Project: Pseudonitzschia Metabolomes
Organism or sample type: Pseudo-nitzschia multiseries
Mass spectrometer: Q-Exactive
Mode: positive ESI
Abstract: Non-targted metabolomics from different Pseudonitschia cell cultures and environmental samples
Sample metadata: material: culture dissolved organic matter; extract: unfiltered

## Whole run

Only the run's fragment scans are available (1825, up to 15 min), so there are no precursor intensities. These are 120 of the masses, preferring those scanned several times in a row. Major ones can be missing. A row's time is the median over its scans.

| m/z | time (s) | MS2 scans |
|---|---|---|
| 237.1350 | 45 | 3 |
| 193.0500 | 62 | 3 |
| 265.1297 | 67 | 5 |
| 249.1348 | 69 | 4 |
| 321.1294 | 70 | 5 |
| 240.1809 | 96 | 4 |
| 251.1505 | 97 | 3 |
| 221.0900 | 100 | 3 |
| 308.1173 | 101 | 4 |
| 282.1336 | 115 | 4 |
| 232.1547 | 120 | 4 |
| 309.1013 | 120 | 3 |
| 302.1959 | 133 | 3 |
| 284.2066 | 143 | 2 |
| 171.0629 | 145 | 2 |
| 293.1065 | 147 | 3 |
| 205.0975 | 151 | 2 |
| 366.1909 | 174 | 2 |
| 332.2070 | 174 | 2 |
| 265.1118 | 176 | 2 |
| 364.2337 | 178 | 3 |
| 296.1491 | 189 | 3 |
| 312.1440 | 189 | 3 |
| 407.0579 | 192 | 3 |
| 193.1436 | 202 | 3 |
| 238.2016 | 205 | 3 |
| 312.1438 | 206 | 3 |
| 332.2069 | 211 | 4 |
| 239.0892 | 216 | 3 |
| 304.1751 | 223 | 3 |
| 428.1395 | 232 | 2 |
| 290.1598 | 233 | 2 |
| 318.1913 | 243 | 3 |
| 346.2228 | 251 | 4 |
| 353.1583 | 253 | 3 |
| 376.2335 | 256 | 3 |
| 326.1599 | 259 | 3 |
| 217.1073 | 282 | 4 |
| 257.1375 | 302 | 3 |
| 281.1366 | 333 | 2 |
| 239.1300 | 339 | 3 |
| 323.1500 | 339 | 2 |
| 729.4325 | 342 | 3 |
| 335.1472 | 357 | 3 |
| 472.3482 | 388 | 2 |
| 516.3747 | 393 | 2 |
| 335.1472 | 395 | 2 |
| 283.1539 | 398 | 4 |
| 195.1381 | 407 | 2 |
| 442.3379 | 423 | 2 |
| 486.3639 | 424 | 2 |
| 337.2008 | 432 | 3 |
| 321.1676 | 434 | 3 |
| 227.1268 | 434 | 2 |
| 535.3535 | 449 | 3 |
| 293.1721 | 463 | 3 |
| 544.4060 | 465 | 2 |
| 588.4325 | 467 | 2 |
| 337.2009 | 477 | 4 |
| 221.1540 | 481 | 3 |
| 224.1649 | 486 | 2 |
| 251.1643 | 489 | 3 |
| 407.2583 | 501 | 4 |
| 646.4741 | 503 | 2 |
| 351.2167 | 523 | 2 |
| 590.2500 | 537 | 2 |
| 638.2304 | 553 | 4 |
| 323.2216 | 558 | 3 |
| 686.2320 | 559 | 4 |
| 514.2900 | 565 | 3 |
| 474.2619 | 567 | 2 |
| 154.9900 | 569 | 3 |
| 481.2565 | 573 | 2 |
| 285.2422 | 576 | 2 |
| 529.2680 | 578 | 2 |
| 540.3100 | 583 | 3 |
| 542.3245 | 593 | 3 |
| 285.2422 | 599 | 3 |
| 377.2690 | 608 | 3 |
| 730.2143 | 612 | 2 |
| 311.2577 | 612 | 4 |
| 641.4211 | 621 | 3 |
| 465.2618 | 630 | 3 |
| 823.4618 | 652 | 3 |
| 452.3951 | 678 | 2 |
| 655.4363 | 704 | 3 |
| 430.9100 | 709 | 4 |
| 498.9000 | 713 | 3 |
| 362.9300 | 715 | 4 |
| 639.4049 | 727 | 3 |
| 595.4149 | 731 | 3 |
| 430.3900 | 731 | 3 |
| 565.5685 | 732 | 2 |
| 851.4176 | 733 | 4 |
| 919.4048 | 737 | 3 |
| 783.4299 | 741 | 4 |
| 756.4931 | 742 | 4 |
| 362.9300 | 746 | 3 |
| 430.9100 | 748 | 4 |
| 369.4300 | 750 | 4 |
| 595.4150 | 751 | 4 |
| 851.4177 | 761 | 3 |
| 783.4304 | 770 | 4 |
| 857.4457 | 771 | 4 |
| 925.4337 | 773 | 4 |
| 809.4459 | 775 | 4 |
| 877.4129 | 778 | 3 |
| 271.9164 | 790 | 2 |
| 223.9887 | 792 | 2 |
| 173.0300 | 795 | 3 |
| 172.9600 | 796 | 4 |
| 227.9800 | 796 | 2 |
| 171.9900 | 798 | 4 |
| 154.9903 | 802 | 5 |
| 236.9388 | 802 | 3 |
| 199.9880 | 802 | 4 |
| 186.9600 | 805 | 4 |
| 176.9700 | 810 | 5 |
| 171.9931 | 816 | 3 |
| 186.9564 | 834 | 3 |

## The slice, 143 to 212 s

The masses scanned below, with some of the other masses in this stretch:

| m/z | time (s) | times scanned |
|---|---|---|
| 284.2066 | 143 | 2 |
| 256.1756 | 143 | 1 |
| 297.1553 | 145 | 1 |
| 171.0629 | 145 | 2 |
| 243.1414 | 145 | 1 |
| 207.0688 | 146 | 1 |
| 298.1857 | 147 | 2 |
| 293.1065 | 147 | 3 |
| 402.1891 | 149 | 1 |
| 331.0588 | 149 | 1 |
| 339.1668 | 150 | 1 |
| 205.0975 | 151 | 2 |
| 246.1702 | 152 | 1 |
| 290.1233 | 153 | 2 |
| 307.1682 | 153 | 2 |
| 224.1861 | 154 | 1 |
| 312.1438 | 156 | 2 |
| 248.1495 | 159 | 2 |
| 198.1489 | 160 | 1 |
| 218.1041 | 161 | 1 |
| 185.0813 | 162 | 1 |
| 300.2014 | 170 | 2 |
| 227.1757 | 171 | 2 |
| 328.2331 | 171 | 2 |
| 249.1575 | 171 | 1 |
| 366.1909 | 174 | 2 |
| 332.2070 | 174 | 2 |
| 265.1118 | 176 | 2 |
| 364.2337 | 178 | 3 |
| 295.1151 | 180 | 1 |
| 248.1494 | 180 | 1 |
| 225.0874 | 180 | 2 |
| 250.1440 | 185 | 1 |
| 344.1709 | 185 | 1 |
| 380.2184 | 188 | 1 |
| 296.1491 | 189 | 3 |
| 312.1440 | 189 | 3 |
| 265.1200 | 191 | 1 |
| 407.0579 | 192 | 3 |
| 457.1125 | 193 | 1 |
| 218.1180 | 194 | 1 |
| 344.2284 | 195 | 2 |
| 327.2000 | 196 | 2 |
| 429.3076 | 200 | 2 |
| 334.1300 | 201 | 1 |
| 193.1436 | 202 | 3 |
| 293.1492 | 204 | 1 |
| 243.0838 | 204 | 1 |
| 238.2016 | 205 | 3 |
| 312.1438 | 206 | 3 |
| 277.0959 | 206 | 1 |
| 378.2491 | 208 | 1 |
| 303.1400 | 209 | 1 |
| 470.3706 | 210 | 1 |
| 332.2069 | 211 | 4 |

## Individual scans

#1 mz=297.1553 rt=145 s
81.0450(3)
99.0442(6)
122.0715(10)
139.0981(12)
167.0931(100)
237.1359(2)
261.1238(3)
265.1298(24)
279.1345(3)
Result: Losses from the precursor: CH4O to 265.1298. Fragments with one fitting formula: 167.0931 C7H11N4O+, 139.0981 C6H11N4+, 122.0715 C6H8N3+. Candidate ion formulas, none certain: C13H21N4O4+ 0.21.

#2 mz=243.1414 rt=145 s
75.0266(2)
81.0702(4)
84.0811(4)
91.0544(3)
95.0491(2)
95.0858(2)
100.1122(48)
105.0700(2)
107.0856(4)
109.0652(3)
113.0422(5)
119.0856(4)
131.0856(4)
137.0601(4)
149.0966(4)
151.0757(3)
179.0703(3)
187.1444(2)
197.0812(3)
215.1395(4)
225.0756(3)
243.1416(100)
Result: Fragments with one fitting formula: 109.0652 C7H9O+, 107.0856 C8H11+, 84.0811 C5H10N+, 81.0702 C6H9+.

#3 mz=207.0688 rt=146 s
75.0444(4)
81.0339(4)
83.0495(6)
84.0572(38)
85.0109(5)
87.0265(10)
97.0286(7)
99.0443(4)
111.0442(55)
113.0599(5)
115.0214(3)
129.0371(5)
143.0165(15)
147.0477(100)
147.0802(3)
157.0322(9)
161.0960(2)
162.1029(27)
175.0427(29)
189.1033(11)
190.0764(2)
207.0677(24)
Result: Losses from the precursor: CH4O to 175.0427, C2H4O2 to 147.0477. Fragments: 175.0427 C7H11O3S+, 157.0322 C7H9O2S+, 147.0477 C6H11O2S+, 143.0165 C6H7O2S+, 111.0442 C6H7O2+, 87.0265 C4H7S+. C8H15O4S+; most likely C8H14O4S as [M+H]+. No structure assigned.

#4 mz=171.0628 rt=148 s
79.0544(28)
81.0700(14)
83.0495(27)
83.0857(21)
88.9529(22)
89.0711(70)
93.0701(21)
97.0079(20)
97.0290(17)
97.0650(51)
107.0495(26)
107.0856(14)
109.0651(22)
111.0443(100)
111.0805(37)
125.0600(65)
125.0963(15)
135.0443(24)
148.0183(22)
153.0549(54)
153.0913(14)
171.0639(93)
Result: Assigned ions: 111.0443 C6H7O2+, 97.0650 C6H9O+, 97.0290 C5H5O2+, 83.0495 C5H7O+, 79.0544 C6H7+. C6H12NaO4+; most likely C6H12O4 as [M+Na]+. No structure assigned.

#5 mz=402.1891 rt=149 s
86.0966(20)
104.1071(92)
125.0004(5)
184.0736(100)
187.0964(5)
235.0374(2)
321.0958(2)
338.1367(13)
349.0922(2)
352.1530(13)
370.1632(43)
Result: Losses from the precursor: CH4O to 370.1632. Assigned ions: 370.1632 C14H29NO8P+, 352.1530 C14H27NO7P+, 338.1367 C13H25NO7P+, 184.0736 C5H15NO4P+, 104.1071 C5H14NO+, 86.0966 C5H12N+. C15H33NO9P+; most likely C15H32NO9P as [M+H]+. No structure assigned.

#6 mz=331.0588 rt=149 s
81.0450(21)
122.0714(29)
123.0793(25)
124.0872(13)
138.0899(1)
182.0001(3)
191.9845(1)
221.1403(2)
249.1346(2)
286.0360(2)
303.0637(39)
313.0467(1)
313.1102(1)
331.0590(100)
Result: Losses from the precursor: CO to 303.0637. Fragments with one fitting formula: 124.0872 C6H10N3+, 122.0714 C6H8N3+, 81.0450 C4H5N2+.

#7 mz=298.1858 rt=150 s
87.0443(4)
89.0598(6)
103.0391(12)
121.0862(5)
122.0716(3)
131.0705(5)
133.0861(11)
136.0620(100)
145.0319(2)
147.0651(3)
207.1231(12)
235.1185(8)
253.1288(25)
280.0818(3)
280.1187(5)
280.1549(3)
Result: Losses from the precursor: C2H7N to 253.1288, C3H9NO2 to 207.1231. Ion formula C12H28NO7+; adduct and structure open. This scan alone may not settle the call. Much of the strong signal is not assigned to this ion.

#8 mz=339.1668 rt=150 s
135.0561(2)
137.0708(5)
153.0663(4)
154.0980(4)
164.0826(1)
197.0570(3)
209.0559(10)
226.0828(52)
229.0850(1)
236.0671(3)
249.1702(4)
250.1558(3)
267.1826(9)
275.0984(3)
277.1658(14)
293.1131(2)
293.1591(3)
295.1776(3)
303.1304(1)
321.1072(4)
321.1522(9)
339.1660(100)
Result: Assigned product ions: 277.1658 C14H21N4O2+, 267.1826 C13H23N4O2+, 226.0828 C9H12N3O4+, 209.0559 C9H9N2O4+, 154.0980 C7H12N3O+, 137.0708 C7H9N2O+. Best ion formula, uncertain: C15H23N4O5+.

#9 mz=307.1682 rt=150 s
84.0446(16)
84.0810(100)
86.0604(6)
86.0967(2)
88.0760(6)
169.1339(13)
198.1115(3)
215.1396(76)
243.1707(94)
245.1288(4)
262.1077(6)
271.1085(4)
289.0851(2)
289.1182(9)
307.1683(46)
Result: Fragments with one fitting formula: 169.1339 C9H17N2O+, 88.0760 C4H10NO+, 86.0604 C4H8NO+, 84.0810 C5H10N+, 84.0446 C4H6NO+. Possible markers: 84.0810 (lysine or pipecolate immonium), 84.0446 (glutamate or glutamine fragment). Candidate ion formulas, none certain: C13H27N2O4S+ 0.22.

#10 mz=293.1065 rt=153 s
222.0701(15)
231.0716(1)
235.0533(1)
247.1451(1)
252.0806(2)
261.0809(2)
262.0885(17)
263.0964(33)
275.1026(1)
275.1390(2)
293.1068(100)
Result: Losses from the precursor: CH2O to 263.0964. Candidate ion formulas, none certain: C13H17N4O2S+ 0.77. If right, neutral C13H16N4O2S, [M+H]+. Assuming C13H17N4O2S+: assigned ions: 263.0964 C12H15N4OS+, 261.0809 C12H13N4OS+, 252.0806 C11H14N3O2S+, 222.0701 C10H12N3OS+.

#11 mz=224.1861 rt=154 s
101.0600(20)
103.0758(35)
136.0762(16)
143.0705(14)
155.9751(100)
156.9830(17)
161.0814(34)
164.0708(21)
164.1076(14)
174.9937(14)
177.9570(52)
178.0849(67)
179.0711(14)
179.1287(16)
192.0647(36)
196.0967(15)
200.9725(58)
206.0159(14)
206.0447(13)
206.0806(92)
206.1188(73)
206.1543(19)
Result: Losses from the precursor: C2H7N to 179.1287. Best ion formula, uncertain: C10H26NO4+. This spectrum alone may not be enough to confirm it.

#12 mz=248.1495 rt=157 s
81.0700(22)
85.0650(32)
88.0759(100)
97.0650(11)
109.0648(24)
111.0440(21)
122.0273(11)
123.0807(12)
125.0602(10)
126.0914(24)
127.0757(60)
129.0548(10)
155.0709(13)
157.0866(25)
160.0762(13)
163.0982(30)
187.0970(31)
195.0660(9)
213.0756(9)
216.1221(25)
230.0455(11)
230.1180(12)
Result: Losses from the precursor: C3H9NO2 to 157.0866. Fragments: 187.0970 C9H15O4+, 157.0866 C8H13O3+, 127.0757 C7H11O2+, 109.0648 C7H9O+, 88.0759 C4H10NO+, 85.0650 C5H9O+. C11H22NO5+; most likely C11H21NO5 as [M+H]+. No structure assigned.
Chance of each structure for C11H21NO5 [M+H]+:
  0.19 O=C(O)CCCCCC(=O)OCCNCCO (in silico)
  0.07 7-[bis(2-hydroxyethyl)amino]-7-oxoheptanoic acid, O=C(O)CCCCCC(=O)N(CCO)CCO
  0.74 none of these

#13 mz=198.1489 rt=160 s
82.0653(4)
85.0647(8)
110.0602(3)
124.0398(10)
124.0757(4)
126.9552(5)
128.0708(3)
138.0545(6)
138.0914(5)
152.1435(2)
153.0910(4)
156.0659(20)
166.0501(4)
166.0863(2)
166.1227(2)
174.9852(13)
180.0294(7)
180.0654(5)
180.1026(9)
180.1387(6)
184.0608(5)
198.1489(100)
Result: Losses from the precursor: H2O to 180.1387, CH4O to 166.1227, C2H7N to 153.0910, CH2O2 to 152.1435. Ion formula C11H20NO2+; adduct and structure open. May be an in-source fragment.

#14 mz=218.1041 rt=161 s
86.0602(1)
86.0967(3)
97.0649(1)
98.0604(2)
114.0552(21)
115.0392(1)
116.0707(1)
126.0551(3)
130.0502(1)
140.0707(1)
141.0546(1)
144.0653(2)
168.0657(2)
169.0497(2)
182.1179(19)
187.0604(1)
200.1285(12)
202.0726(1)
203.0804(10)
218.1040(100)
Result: Fragments with one fitting formula: 126.0551 C6H8NO2+, 114.0552 C5H8NO2+, 98.0604 C5H8NO+, 97.0649 C6H9O+, 86.0967 C5H12N+.

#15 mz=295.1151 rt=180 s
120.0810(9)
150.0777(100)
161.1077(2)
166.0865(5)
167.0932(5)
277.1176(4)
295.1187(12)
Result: C11H15N6O4+; most likely C11H14N6O4 as [M+H]+. No structure assigned. This scan alone may not settle the call.
Chance of each structure for C11H14N6O4 [M+H]+:
  0.15 COC(=O)C(NC(=O)Nc1ncnc2nc[nH]c12)C(C)O (in silico)
  0.85 none of these

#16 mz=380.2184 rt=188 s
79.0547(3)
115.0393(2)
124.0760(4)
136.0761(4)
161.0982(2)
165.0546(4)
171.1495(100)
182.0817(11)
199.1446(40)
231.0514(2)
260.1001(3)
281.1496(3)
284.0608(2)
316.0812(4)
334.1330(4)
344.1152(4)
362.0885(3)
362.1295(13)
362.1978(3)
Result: Fragments with one fitting formula: 171.1495 C9H19N2O+. Candidate ion formulas, none certain: C19H30N3O5+ 0.41.

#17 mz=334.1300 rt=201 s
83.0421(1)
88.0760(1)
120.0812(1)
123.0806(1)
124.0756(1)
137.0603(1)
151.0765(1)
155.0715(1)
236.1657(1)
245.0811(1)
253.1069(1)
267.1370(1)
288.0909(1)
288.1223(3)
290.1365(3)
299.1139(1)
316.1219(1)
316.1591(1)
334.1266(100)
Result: Fragments with one fitting formula: 137.0603 C8H9O2+, 123.0806 C8H11O+, 120.0812 C8H10N+, 88.0760 C4H10NO+. Possible markers: 120.0812 (phenylalanine immonium).

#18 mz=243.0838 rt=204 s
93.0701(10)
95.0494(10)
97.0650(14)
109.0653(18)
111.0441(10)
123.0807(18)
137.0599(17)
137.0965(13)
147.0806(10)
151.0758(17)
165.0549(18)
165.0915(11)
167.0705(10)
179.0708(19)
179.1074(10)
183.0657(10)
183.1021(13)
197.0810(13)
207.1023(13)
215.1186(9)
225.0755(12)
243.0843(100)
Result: Fragments with one fitting formula: 97.0650 C6H9O+, 93.0701 C7H9+.

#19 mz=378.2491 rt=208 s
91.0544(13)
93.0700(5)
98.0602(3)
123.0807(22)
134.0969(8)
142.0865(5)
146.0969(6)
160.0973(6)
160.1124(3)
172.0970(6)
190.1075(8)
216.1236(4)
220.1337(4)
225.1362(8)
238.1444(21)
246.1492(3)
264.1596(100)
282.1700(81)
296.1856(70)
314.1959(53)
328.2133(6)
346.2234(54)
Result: Losses from the precursor: CH4O to 346.2234. Assigned ions: 296.1856 C16H26NO4+, 282.1700 C15H24NO4+, 264.1596 C15H22NO3+. Best ion formula, uncertain: C18H36NO7+.

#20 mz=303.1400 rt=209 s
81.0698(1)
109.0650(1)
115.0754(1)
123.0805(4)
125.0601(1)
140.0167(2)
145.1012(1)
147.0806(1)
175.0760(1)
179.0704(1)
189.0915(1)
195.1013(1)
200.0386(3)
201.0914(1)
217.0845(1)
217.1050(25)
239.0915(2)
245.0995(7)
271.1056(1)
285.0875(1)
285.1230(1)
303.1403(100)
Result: Fragments with one fitting formula: 145.1012 C11H13+, 125.0601 C7H9O2+, 123.0805 C8H11O+, 109.0650 C7H9O+.

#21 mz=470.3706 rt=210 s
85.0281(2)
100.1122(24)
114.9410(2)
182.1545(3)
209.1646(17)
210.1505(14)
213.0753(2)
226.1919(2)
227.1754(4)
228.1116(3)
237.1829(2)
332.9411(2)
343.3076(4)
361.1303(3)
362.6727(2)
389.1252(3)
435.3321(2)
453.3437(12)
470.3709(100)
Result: Losses from the precursor: NH3 to 453.3437. Peaks explained: 453.3437 C24H45N4O4+, 343.3076 C18H39N4O2+, 227.1754 C12H23N2O2+, 209.1646 C12H21N2O+, 182.1545 C11H20NO+, 100.1122 C6H14N+. Best ion formula, uncertain: C24H48N5O4+.

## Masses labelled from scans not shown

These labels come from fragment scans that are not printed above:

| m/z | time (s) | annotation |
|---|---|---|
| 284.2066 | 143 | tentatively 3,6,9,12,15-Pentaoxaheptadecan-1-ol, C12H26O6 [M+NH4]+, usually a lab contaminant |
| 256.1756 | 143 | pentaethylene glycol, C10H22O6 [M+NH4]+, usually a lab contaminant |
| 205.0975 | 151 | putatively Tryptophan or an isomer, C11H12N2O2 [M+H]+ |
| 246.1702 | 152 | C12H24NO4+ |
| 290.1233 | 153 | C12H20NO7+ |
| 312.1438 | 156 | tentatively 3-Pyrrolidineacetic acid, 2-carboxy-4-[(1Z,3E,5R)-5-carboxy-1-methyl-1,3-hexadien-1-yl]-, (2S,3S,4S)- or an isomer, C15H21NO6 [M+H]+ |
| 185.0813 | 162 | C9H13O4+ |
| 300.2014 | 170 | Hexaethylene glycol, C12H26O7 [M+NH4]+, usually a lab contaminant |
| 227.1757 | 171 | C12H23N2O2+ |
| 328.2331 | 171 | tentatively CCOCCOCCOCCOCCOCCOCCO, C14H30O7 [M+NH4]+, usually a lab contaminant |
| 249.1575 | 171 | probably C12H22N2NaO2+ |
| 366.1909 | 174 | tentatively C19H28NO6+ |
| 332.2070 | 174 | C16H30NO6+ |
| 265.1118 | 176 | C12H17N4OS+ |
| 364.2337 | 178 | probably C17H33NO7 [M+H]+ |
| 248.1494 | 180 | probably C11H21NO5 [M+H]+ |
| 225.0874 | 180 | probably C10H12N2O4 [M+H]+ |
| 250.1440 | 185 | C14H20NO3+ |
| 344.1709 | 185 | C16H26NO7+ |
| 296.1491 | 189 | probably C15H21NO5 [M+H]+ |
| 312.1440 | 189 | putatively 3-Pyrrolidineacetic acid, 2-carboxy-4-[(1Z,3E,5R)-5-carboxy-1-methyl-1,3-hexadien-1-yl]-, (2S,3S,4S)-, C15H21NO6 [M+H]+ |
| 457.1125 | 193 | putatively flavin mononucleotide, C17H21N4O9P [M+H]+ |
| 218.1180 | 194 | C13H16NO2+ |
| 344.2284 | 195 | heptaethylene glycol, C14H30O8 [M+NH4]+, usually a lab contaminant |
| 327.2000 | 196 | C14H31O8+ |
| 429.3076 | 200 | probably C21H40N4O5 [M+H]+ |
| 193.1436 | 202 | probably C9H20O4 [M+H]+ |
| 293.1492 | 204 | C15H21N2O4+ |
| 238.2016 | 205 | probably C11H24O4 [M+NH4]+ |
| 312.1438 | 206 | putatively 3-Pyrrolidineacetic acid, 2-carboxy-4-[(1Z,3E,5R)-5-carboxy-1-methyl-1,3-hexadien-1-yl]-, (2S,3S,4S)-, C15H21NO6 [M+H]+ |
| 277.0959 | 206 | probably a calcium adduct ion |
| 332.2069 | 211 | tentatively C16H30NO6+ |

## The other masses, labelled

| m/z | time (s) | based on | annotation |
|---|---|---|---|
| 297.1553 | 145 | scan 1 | unlabelled |
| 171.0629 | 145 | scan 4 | probably C6H12O4 [M+Na]+ |
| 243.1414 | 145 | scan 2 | unlabelled |
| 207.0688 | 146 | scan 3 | probably C8H14O4S [M+H]+ |
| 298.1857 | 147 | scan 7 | probably C12H28NO7+ (the spectrum may be mixed) |
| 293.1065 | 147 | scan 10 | unlabelled |
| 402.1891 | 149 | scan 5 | probably C15H32NO9P [M+H]+ |
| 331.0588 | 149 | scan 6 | unlabelled |
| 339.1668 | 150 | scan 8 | tentatively C15H23N4O5+ |
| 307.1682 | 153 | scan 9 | unlabelled |
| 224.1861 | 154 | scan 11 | tentatively C10H26NO4+ |
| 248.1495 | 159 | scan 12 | probably C11H21NO5 [M+H]+ |
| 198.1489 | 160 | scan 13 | probably C11H20NO2+ |
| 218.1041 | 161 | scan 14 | unlabelled |
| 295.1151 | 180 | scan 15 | probably C11H14N6O4 [M+H]+ |
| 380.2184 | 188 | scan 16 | unlabelled |
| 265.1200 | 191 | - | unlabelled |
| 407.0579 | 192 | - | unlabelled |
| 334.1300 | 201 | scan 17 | unlabelled |
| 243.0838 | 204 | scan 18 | unlabelled |
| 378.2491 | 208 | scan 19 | tentatively C18H36NO7+ |
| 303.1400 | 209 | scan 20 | unlabelled |
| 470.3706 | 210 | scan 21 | tentatively C24H48N5O4+ |